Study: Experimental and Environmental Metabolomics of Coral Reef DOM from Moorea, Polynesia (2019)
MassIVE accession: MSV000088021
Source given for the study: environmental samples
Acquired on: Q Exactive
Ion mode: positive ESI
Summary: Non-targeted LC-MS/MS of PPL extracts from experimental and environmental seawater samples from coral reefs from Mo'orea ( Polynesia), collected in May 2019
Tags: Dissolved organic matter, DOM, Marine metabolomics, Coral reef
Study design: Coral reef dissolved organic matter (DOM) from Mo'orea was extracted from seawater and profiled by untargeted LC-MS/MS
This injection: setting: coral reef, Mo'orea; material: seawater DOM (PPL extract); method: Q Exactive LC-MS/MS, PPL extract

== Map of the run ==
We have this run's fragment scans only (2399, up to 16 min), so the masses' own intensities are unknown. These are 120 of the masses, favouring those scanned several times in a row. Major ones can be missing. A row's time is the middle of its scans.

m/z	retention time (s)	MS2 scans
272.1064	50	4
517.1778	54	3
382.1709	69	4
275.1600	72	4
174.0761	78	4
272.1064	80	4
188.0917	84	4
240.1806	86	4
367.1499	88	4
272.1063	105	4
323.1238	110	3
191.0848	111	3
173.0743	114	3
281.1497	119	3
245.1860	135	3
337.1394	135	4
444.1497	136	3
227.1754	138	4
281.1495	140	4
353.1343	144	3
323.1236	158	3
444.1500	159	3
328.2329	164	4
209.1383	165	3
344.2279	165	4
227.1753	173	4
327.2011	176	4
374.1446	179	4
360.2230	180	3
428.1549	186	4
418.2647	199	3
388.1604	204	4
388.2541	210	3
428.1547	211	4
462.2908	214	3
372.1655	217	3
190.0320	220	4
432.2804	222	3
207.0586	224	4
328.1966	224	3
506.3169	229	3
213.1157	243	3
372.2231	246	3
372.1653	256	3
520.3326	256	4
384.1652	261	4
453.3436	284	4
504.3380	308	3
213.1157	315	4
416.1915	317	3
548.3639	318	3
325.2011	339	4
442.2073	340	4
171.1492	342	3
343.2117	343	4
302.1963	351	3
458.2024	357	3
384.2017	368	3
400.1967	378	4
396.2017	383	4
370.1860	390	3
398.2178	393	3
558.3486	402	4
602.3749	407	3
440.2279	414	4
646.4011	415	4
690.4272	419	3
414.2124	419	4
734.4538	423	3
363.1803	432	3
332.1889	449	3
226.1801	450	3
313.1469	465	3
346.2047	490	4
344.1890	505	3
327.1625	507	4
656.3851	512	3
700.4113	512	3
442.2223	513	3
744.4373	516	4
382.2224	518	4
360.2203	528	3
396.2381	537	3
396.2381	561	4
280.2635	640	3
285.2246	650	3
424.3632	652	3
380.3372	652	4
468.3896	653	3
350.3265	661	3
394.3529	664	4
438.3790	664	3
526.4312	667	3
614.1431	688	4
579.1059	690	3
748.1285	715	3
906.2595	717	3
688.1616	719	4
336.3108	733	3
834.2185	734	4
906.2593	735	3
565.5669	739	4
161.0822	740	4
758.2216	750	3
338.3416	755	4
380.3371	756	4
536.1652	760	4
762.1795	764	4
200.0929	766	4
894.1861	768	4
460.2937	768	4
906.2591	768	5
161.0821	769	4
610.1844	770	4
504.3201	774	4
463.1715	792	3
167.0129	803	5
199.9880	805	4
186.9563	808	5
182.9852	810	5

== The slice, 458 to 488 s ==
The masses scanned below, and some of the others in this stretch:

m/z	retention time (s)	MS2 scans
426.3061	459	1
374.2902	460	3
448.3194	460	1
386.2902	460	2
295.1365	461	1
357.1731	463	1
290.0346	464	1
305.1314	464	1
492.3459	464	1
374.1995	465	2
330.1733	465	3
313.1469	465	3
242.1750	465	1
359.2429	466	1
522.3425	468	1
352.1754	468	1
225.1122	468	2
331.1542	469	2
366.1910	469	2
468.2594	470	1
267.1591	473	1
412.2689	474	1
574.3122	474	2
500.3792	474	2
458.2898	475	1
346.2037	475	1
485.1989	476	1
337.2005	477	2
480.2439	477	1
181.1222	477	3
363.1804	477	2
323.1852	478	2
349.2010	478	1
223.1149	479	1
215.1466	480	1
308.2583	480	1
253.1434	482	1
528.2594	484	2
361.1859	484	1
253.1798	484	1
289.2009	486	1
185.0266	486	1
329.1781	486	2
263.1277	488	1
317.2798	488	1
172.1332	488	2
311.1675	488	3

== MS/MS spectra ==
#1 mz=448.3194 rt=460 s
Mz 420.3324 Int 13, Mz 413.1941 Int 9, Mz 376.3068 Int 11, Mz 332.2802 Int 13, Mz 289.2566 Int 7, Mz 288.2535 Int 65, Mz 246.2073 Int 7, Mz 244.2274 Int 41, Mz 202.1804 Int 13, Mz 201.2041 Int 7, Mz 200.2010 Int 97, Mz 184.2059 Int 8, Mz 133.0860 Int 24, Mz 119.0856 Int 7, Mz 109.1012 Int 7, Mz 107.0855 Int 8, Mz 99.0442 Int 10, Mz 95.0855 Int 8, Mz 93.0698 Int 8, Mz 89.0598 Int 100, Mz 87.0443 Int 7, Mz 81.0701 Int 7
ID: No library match. No formula scored well. Fragments with one fitting formula: 133.0860 C6H13O3+, 119.0856 C9H11+, 109.1012 C8H13+, 107.0855 C8H11+, 99.0442 C5H7O2+, 95.0855 C7H11+, 93.0698 C7H9+, 89.0598 C4H9O2+, 87.0443 C4H7O2+, 81.0701 C6H9+. Possible markers: 133.0860 (polyethylene glycol unit), 89.0598 (polyethylene glycol unit).

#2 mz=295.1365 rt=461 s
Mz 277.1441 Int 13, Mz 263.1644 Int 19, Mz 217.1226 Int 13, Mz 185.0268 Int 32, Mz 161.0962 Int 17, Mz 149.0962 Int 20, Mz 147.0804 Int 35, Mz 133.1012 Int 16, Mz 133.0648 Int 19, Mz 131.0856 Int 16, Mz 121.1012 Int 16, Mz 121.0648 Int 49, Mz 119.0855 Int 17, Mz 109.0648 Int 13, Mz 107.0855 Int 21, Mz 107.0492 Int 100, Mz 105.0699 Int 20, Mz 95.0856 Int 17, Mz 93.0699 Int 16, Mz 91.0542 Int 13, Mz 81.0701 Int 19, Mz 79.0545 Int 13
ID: The ion is C16H23O3S+. Possibly formed in the source.
Peak assignments:
  79.0545 C6H7+
  81.0701 C6H9+
  91.0542 C7H7+
  93.0699 C7H9+
  95.0856 C7H11+
  105.0699 C8H9+
  107.0492 C7H7O+
  107.0855 C8H11+
  109.0648 C7H9O+
  119.0855 C9H11+
  121.0648 C8H9O+
  121.1012 C9H13+
  131.0856 C10H11+
  133.0648 C9H9O+
  133.1012 C10H13+
  147.0804 C10H11O+
  149.0962 C10H13O+
  161.0962 C11H13O+
  185.0268 C8H9O3S+
  217.1226 C14H17O2+
  263.1644 C16H23O3+

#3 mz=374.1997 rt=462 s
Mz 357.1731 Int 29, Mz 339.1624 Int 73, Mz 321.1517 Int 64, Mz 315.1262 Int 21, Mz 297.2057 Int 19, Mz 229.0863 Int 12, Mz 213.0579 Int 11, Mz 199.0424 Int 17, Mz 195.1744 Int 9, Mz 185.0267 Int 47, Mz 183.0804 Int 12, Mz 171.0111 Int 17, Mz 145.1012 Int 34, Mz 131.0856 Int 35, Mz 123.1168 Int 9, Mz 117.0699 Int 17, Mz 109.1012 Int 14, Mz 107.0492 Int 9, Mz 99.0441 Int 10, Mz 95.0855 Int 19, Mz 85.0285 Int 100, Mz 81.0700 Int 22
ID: Likely formula C18H28O5S ([M+NH4]+, ion C18H32NO5S+).
Peak assignments:
  81.0700 C6H9+
  85.0285 C4H5O2+
  95.0855 C7H11+
  99.0441 C5H7O2+
  107.0492 C7H7O+
  109.1012 C8H13+
  117.0699 C9H9+
  123.1168 C9H15+
  131.0856 C10H11+
  145.1012 C11H13+
  171.0111 C7H7O3S+
  183.0804 C13H11O+
  185.0267 C8H9O3S+
  195.1744 C13H23O+
  199.0424 C9H11O3S+
  213.0579 C10H13O3S+
  297.2057 C17H29O4+
  315.1262 C15H23O5S+
  321.1517 C18H25O3S+
  339.1624 C18H27O4S+
  357.1731 C18H29O5S+

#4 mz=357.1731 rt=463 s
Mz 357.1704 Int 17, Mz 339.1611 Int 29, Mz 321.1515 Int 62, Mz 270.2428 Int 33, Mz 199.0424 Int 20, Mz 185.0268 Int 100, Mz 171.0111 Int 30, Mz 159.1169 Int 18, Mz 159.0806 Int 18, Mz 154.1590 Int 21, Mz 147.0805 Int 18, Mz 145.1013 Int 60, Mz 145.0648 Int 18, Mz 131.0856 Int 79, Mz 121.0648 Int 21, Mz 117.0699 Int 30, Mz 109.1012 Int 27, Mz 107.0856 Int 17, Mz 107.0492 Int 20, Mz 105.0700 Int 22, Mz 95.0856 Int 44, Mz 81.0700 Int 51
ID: Elutes with scan 3, and together they fit one molecule, C18H28O5S, as [M+NH4]+ there and [M+H]+ here. So this ion is probably C18H29O5S+.
Peak assignments:
  81.0700 C6H9+
  95.0856 C7H11+
  105.0700 C8H9+
  107.0492 C7H7O+
  107.0856 C8H11+
  109.1012 C8H13+
  117.0699 C9H9+
  121.0648 C8H9O+
  131.0856 C10H11+
  145.0648 C10H9O+
  145.1013 C11H13+
  147.0805 C10H11O+
  159.0806 C11H11O+
  159.1169 C12H15+
  171.0111 C7H7O3S+
  185.0268 C8H9O3S+
  199.0424 C9H11O3S+
  321.1515 C18H25O3S+
  357.1704 precursor

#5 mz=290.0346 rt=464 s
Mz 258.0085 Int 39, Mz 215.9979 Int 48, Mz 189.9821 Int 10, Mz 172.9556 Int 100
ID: Likely formula C12H13Cl2NO3 ([M+H]+, ion C12H14Cl2NO3+). Likely class: Benzene and substituted derivatives.
Peak assignments:
  172.9556 C7H3Cl2O+
  189.9821 C7H6Cl2NO+
  215.9979 C9H8Cl2NO+
  258.0085 C11H10Cl2NO2+
Candidates for C12H13Cl2NO3 [M+H]+, with the chance of each:
  methyl 3-[(2,4-dichlorobenzoyl)amino]butanoate, COC(=O)CC(C)NC(=O)c1ccc(Cl)cc1Cl, p=0.11
  methyl 3-[(2,6-dichlorobenzoyl)amino]butanoate, COC(=O)CC(C)NC(=O)c1c(Cl)cccc1Cl, p=0.09
  not listed, p=0.80

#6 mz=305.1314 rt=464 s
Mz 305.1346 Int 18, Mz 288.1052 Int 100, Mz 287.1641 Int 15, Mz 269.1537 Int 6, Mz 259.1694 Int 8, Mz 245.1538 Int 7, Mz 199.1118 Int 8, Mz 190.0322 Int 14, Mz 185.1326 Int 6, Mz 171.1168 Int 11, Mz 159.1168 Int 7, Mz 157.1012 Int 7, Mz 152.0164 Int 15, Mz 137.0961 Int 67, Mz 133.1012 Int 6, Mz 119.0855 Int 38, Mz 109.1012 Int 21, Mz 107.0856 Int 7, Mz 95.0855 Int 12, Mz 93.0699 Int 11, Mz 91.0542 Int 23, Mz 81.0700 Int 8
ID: Best ion formula, uncertain: C16H21N2O2S+.
Peak assignments:
  81.0700 C6H9+
  91.0542 C7H7+
  93.0699 C7H9+
  95.0855 C7H11+
  107.0856 C8H11+
  109.1012 C8H13+
  119.0855 C9H11+
  133.1012 C10H13+
  137.0961 C9H13O+
  152.0164 C7H6NOS+
  157.1012 C12H13+
  159.1168 C12H15+
  171.1168 C13H15+
  185.1326 C14H17+
  190.0322 C10H8NOS+
  199.1118 C14H15O+
  245.1538 C16H21O2+
  288.1052 C16H18NO2S+
  305.1346 precursor

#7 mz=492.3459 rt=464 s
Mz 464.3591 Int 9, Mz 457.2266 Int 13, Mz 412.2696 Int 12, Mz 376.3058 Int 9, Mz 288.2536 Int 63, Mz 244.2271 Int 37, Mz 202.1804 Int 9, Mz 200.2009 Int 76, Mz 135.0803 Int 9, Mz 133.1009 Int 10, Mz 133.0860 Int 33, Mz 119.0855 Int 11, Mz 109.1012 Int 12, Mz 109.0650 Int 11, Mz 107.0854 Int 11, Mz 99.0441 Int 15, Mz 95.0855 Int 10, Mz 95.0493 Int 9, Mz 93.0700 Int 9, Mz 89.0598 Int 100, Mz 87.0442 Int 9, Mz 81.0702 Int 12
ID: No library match. No formula scored well. Fragments with one fitting formula: 135.0803 C9H11O+, 133.1009 C10H13+, 133.0860 C6H13O3+, 119.0855 C9H11+, 109.1012 C8H13+, 109.0650 C7H9O+, 107.0854 C8H11+, 99.0441 C5H7O2+, 95.0855 C7H11+, 95.0493 C6H7O+, 93.0700 C7H9+, 89.0598 C4H9O2+, 87.0442 C4H7O2+, 81.0702 C6H9+. Possible markers: 133.0860 (polyethylene glycol unit), 89.0598 (polyethylene glycol unit).

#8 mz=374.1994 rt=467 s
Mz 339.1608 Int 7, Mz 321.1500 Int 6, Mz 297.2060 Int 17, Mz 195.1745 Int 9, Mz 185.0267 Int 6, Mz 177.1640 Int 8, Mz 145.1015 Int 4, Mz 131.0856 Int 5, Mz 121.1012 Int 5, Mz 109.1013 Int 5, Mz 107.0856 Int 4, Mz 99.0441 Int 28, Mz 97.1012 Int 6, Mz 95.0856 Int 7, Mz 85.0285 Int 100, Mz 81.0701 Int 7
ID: Likely formula C18H28O5S ([M+NH4]+, ion C18H32NO5S+).
Peak assignments:
  81.0701 C6H9+
  85.0285 C4H5O2+
  95.0856 C7H11+
  97.1012 C7H13+
  99.0441 C5H7O2+
  107.0856 C8H11+
  109.1013 C8H13+
  121.1012 C9H13+
  131.0856 C10H11+
  145.1015 C11H13+
  177.1640 C13H21+
  185.0267 C8H9O3S+
  195.1745 C13H23O+
  297.2060 C17H29O4+

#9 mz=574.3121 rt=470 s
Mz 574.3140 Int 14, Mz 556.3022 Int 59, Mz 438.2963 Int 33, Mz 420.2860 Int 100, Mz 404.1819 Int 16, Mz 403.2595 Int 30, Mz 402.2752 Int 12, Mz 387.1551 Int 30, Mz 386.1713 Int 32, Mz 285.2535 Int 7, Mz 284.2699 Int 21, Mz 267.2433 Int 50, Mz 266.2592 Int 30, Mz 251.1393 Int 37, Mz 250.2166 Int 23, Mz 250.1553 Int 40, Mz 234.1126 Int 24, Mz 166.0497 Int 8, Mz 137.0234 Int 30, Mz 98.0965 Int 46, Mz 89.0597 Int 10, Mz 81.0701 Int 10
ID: Likely formula C30H43N3O8 ([M+H]+, ion C30H44N3O8+).
Peak assignments:
  81.0701 C6H9+
  98.0965 C6H12N+
  137.0234 C7H5O3+
  166.0497 C8H8NO3+
  234.1126 C13H16NO3+
  250.1553 C13H20N3O2+
  250.2166 C16H28NO+
  251.1393 C13H19N2O3+
  266.2592 C16H32N3+
  267.2433 C16H31N2O+
  284.2699 C16H34N3O+
  285.2535 C16H33N2O2+
  386.1713 C20H24N3O5+
  387.1551 C20H23N2O6+
  402.2752 C23H36N3O3+
  403.2595 C23H35N2O4+
  404.1819 C20H26N3O6+
  420.2860 C23H38N3O4+
  438.2963 C23H40N3O5+
  556.3022 C30H42N3O7+
  574.3140 precursor

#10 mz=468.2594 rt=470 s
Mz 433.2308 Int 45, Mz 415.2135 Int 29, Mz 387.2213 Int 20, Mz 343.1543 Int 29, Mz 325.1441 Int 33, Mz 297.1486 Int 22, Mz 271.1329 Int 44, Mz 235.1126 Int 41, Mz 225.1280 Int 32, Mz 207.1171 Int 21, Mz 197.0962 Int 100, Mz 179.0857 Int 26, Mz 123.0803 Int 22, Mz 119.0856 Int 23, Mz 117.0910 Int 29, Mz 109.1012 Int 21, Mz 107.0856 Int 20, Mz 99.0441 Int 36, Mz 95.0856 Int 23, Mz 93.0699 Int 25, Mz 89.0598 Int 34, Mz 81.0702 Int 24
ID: Likely formula C24H34O8 ([M+NH4]+, ion C24H38NO8+). This scan alone may not settle the call.
Peak assignments:
  81.0702 C6H9+
  89.0598 C4H9O2+
  93.0699 C7H9+
  95.0856 C7H11+
  99.0441 C5H7O2+
  107.0856 C8H11+
  109.1012 C8H13+
  117.0910 C6H13O2+
  119.0856 C9H11+
  123.0803 C8H11O+
  179.0857 C14H11+
  197.0962 C14H13O+
  207.1171 C16H15+
  225.1280 C16H17O+
  235.1126 C17H15O+

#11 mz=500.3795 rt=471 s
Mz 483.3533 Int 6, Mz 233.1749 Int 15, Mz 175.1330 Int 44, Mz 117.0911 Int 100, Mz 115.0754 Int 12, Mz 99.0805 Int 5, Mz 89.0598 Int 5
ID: Likely PPG (8), CC(O)COC(C)COC(C)COC(C)COC(C)COC(C)COC(C)COC(C)CO (C24H50O9, [M+NH4]+). Likely class: Organooxygen compounds.
Peak assignments:
  89.0598 C4H9O2+
  99.0805 C6H11O+
  115.0754 C6H11O2+
  117.0911 C6H13O2+
  175.1330 C9H19O3+
  233.1749 C12H25O4+
  483.3533 C24H51O9+
Candidates for C24H50O9 [M+NH4]+, with the chance of each:
  PPG (8), CC(O)COC(C)COC(C)COC(C)COC(C)COC(C)COC(C)COC(C)CO, p=0.75
  OCCCOCCCOCCCOCCCOCCCOCCCOCCCOCCCO, p=0.05
  CC(O)COC(C)COC(C)COC(C)COCC(C)OCC(C)OCC(C)OCC(C)O, p=0.04
  not listed, p=0.16

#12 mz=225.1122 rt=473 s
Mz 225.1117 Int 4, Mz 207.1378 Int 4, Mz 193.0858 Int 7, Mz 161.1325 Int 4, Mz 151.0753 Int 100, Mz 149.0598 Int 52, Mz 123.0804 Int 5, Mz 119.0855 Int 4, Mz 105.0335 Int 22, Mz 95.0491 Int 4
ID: The ion is C12H17O4+.
Peak assignments:
  95.0491 C6H7O+
  105.0335 C7H5O+
  119.0855 C9H11+
  123.0804 C8H11O+
  149.0598 C9H9O2+
  151.0753 C9H11O2+
  193.0858 C11H13O3+
  225.1117 precursor

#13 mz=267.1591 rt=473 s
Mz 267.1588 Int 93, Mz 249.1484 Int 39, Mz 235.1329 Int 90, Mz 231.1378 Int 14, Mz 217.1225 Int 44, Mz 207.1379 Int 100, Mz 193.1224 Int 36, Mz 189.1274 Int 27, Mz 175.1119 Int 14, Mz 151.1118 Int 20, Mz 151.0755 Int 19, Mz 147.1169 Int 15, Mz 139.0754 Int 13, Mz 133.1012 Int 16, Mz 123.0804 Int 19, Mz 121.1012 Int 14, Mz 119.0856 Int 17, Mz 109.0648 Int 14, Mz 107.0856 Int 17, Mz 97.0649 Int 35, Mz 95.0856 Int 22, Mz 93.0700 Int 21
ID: The ion is C15H23O4+.
Peak assignments:
  93.0700 C7H9+
  95.0856 C7H11+
  97.0649 C6H9O+
  107.0856 C8H11+
  109.0648 C7H9O+
  119.0856 C9H11+
  121.1012 C9H13+
  123.0804 C8H11O+
  133.1012 C10H13+
  139.0754 C8H11O2+
  147.1169 C11H15+
  151.0755 C9H11O2+
  151.1118 C10H15O+
  175.1119 C12H15O+
  189.1274 C13H17O+
  193.1224 C12H17O2+
  207.1379 C13H19O2+
  217.1225 C14H17O2+
  231.1378 C15H19O2+
  235.1329 C14H19O3+
  249.1484 C15H21O3+
  267.1588 precursor

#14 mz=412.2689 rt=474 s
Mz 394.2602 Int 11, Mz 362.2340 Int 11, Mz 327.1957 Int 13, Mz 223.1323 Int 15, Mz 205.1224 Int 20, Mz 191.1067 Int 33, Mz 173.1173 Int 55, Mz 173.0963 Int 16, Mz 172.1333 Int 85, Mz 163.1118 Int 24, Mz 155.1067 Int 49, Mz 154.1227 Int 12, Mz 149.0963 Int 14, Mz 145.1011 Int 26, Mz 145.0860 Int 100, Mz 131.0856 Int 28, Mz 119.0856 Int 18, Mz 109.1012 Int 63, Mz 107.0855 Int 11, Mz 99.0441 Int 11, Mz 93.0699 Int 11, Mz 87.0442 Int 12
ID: Best ion formula, uncertain: C22H38NO6+.
Peak assignments:
  87.0442 C4H7O2+
  93.0699 C7H9+
  99.0441 C5H7O2+
  107.0855 C8H11+
  109.1012 C8H13+
  119.0856 C9H11+
  131.0856 C10H11+
  145.0860 C7H13O3+
  145.1011 C11H13+
  149.0963 C10H13O+
  154.1227 C9H16NO+
  155.1067 C9H15O2+
  163.1118 C11H15O+
  172.1333 C9H18NO2+
  173.0963 C12H13O+
  173.1173 C9H17O3+
  191.1067 C12H15O2+
  205.1224 C13H17O2+
  223.1323 C13H19O3+
  327.1957 C21H27O3+

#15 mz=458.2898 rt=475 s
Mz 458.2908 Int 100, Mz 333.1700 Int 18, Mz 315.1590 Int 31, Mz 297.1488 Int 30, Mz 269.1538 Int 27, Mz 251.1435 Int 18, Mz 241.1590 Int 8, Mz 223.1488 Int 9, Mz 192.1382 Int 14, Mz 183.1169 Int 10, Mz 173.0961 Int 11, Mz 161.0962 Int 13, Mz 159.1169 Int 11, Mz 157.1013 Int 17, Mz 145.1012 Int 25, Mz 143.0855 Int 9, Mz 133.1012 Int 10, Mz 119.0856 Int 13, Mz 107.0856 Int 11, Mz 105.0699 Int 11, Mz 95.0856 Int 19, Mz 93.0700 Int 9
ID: The ion is C27H40NO5+.
Peak assignments:
  93.0700 C7H9+
  95.0856 C7H11+
  105.0699 C8H9+
  107.0856 C8H11+
  119.0856 C9H11+
  133.1012 C10H13+
  143.0855 C11H11+
  145.1012 C11H13+
  157.1013 C12H13+
  159.1169 C12H15+
  161.0962 C11H13O+
  173.0961 C12H13O+
  183.1169 C14H15+
  192.1382 C12H18NO+
  223.1488 C17H19+
  241.1590 C17H21O+
  251.1435 C18H19O+
  269.1538 C18H21O2+
  297.1488 C19H21O3+
  315.1590 C19H23O4+
  333.1700 C19H25O5+
  458.2908 precursor

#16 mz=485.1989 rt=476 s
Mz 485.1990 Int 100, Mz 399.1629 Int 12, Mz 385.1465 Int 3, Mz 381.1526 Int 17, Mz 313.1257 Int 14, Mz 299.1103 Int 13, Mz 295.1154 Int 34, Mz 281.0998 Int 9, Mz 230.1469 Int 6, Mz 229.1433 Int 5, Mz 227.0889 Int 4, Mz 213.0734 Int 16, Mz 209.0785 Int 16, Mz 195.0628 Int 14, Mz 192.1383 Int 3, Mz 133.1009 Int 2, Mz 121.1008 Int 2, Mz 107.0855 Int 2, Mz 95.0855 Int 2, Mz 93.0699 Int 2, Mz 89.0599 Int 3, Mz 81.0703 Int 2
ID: Likely formula C21H34O11 ([M+Na]+, ion C21H34NaO11+).
Peak assignments:
  81.0703 C6H9+
  89.0599 C4H9O2+
  93.0699 C7H9+
  95.0855 C7H11+
  107.0855 C8H11+
  121.1008 C9H13+
  133.1009 C10H13+
  195.0628 C8H12NaO4+
  209.0785 C9H14NaO4+
  213.0734 C8H14NaO5+
  227.0889 C9H16NaO5+
  229.1433 C12H21O4+
  281.0998 C12H18NaO6+
  295.1154 C13H20NaO6+
  299.1103 C12H20NaO7+
  313.1257 C13H22NaO7+
  381.1526 C17H26NaO8+
  385.1465 C16H26NaO9+
  399.1629 C17H28NaO9+
  485.1990 precursor
Candidates for C21H34O11 [M+Na]+, with the chance of each:
  COC(=O)CC(C)OC(=O)CC(C)OC(=O)CC(C)OC(=O)CC(C)OC(=O)CC(C)O (in silico), p=0.13
  not listed, p=0.87

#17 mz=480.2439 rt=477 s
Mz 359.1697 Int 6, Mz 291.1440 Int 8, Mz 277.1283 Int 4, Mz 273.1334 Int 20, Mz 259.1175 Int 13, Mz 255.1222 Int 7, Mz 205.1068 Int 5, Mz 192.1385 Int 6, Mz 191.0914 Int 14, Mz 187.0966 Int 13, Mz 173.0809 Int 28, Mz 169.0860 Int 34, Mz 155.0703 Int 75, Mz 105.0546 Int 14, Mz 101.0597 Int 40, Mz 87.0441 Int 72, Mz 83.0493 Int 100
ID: Elutes with scan 16, and together they fit one molecule, C21H34O11, as [M+Na]+ there and [M+NH4]+ here. That would make the ion C21H38NO11+.
Peak assignments:
  83.0493 C5H7O+
  87.0441 C4H7O2+
  101.0597 C5H9O2+
  105.0546 C4H9O3+
  155.0703 C8H11O3+
  169.0860 C9H13O3+
  173.0809 C8H13O4+
  187.0966 C9H15O4+
  191.0914 C8H15O5+
  192.1385 C12H18NO+
  205.1068 C9H17O5+
  255.1222 C13H19O5+
  259.1175 C12H19O6+
  273.1334 C13H21O6+
  277.1283 C12H21O7+
  291.1440 C13H23O7+
  359.1697 C17H27O8+

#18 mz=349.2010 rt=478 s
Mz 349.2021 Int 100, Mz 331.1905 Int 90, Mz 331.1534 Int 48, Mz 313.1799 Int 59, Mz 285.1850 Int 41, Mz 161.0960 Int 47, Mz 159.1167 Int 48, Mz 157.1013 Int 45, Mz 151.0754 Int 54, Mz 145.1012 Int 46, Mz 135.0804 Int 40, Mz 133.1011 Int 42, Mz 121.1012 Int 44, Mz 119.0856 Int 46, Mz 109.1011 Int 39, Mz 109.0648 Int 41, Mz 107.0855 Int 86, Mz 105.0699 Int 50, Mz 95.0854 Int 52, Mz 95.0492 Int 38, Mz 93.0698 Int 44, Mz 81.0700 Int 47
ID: The ion is C20H29O5+.
Peak assignments:
  81.0700 C6H9+
  93.0698 C7H9+
  95.0492 C6H7O+
  95.0854 C7H11+
  105.0699 C8H9+
  107.0855 C8H11+
  109.0648 C7H9O+
  109.1011 C8H13+
  119.0856 C9H11+
  121.1012 C9H13+
  133.1011 C10H13+
  135.0804 C9H11O+
  145.1012 C11H13+
  151.0754 C9H11O2+
  157.1013 C12H13+
  159.1167 C12H15+
  161.0960 C11H13O+
  285.1850 C19H25O2+
  313.1799 C20H25O3+
  331.1905 C20H27O4+
  349.2021 precursor

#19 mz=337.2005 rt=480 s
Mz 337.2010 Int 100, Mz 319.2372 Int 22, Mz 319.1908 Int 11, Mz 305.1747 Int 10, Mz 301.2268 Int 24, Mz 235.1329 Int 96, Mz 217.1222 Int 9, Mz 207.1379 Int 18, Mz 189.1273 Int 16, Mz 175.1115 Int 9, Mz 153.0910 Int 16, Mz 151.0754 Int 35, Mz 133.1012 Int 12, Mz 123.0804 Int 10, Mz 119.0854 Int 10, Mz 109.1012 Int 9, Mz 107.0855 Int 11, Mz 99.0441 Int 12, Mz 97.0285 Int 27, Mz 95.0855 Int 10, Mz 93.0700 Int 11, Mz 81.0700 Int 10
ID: The ion is C19H29O5+.
Peak assignments:
  81.0700 C6H9+
  93.0700 C7H9+
  95.0855 C7H11+
  97.0285 C5H5O2+
  99.0441 C5H7O2+
  107.0855 C8H11+
  109.1012 C8H13+
  119.0854 C9H11+
  123.0804 C8H11O+
  133.1012 C10H13+
  151.0754 C9H11O2+
  153.0910 C9H13O2+
  175.1115 C12H15O+
  189.1273 C13H17O+
  207.1379 C13H19O2+
  217.1222 C14H17O2+
  235.1329 C14H19O3+
  305.1747 C18H25O4+
  319.1908 C19H27O4+
  337.2010 precursor

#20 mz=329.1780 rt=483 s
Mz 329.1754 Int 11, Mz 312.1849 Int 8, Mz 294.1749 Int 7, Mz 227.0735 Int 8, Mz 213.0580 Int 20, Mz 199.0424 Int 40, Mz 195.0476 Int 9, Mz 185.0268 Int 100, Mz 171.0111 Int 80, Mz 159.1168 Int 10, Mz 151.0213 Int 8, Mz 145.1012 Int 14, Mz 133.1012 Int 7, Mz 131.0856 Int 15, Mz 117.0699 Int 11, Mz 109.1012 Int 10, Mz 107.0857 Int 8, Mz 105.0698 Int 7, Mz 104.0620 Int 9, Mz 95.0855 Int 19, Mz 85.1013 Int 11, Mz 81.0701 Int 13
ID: The ion is C17H29O4S+.
Peak assignments:
  81.0701 C6H9+
  85.1013 C6H13+
  95.0855 C7H11+
  105.0698 C8H9+
  107.0857 C8H11+
  109.1012 C8H13+
  117.0699 C9H9+
  131.0856 C10H11+
  133.1012 C10H13+
  145.1012 C11H13+
  151.0213 C8H7OS+
  159.1168 C12H15+
  171.0111 C7H7O3S+
  185.0268 C8H9O3S+
  199.0424 C9H11O3S+
  213.0580 C10H13O3S+
  227.0735 C11H15O3S+
  329.1754 precursor

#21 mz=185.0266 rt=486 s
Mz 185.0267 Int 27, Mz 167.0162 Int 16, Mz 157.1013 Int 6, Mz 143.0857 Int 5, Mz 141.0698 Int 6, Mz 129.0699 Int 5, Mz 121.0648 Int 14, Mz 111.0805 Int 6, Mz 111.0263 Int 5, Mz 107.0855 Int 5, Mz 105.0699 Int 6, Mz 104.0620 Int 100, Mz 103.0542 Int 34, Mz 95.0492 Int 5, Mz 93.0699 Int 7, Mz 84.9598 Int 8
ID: The ion is C8H9O3S+.
Peak assignments:
  93.0699 C7H9+
  95.0492 C6H7O+
  103.0542 C8H7+
  104.0620 C8H8+•
  105.0699 C8H9+
  111.0263 C6H7S+
  121.0648 C8H9O+
  167.0162 C8H7O2S+
  185.0267 precursor
Candidates, with the chance of each:
  4-Ethenylbenzenesulfonic acid, C=Cc1ccc(S(=O)(=O)O)cc1 as [M+H]+, p=0.13
  3-(1-hydroxyethyl)benzenesulfonic acid, CC(O)c1cccc(S(=O)(=O)O)c1 as [M+H-H2O]+, p=0.06
  not listed, p=0.81

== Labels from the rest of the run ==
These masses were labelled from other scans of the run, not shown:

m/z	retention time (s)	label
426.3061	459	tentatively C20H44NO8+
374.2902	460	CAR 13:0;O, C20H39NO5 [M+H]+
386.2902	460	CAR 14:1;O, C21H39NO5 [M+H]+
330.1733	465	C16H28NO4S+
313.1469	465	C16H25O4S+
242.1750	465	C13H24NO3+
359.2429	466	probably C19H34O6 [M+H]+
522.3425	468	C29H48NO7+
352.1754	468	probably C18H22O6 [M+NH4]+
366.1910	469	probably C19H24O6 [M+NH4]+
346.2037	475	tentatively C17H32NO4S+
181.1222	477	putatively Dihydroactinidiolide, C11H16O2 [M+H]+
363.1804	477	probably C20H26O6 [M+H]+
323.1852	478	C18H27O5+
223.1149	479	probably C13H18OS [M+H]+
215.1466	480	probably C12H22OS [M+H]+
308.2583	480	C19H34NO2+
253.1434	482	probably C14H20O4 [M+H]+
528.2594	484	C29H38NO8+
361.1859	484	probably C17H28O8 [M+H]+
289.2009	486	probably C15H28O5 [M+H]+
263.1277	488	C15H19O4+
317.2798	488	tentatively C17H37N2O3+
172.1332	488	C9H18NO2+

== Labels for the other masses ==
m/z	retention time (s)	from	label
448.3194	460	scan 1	not assigned
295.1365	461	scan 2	probably C16H23O3S+
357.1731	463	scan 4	probably C18H28O5S [M+H]+
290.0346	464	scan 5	probably C12H13Cl2NO3 [M+H]+
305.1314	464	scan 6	tentatively C16H21N2O2S+
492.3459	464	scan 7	not assigned
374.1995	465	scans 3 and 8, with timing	probably [M+NH4]+ of the molecule that gives 357.1731 (C18H28O5S)
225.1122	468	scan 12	C12H17O4+
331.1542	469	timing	probably [M+H-H2O]+ of the molecule that gives 366.1910 (C19H24O6)
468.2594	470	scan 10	probably C24H34O8 [M+NH4]+
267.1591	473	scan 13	C15H23O4+
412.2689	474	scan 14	tentatively C22H38NO6+
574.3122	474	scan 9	probably C30H43N3O8 [M+H]+
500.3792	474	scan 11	likely PPG (8), C24H50O9 [M+NH4]+, usually a lab contaminant
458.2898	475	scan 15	C27H40NO5+
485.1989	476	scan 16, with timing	probably [M+Na]+ of the molecule that gives 480.2439 (C21H34O11)
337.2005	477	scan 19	C19H29O5+
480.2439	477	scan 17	probably C21H34O11 [M+NH4]+
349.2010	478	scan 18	C20H29O5+
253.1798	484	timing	probably [M+H-2H2O]+ of the molecule that gives 289.2009 (C15H28O5)
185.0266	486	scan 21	C8H9O3S+
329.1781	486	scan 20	C17H29O4S+
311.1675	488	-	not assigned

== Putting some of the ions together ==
- At 463 s, 2 masses probably come from one molecule, C18H28O5S: 357.1731 [M+H]+ and 374.1995 [M+NH4]+.
- At 469 s, 2 masses probably come from one molecule, C19H24O6: 366.1910 [M+NH4]+ and 331.1542 [M+H-H2O]+.
- At 477 s, 2 masses probably come from one molecule, C21H34O11: 480.2439 [M+NH4]+ and 485.1989 [M+Na]+.
- At 486 s, 2 masses probably come from one molecule, C15H28O5: 289.2009 [M+H]+ and 253.1798 [M+H-2H2O]+.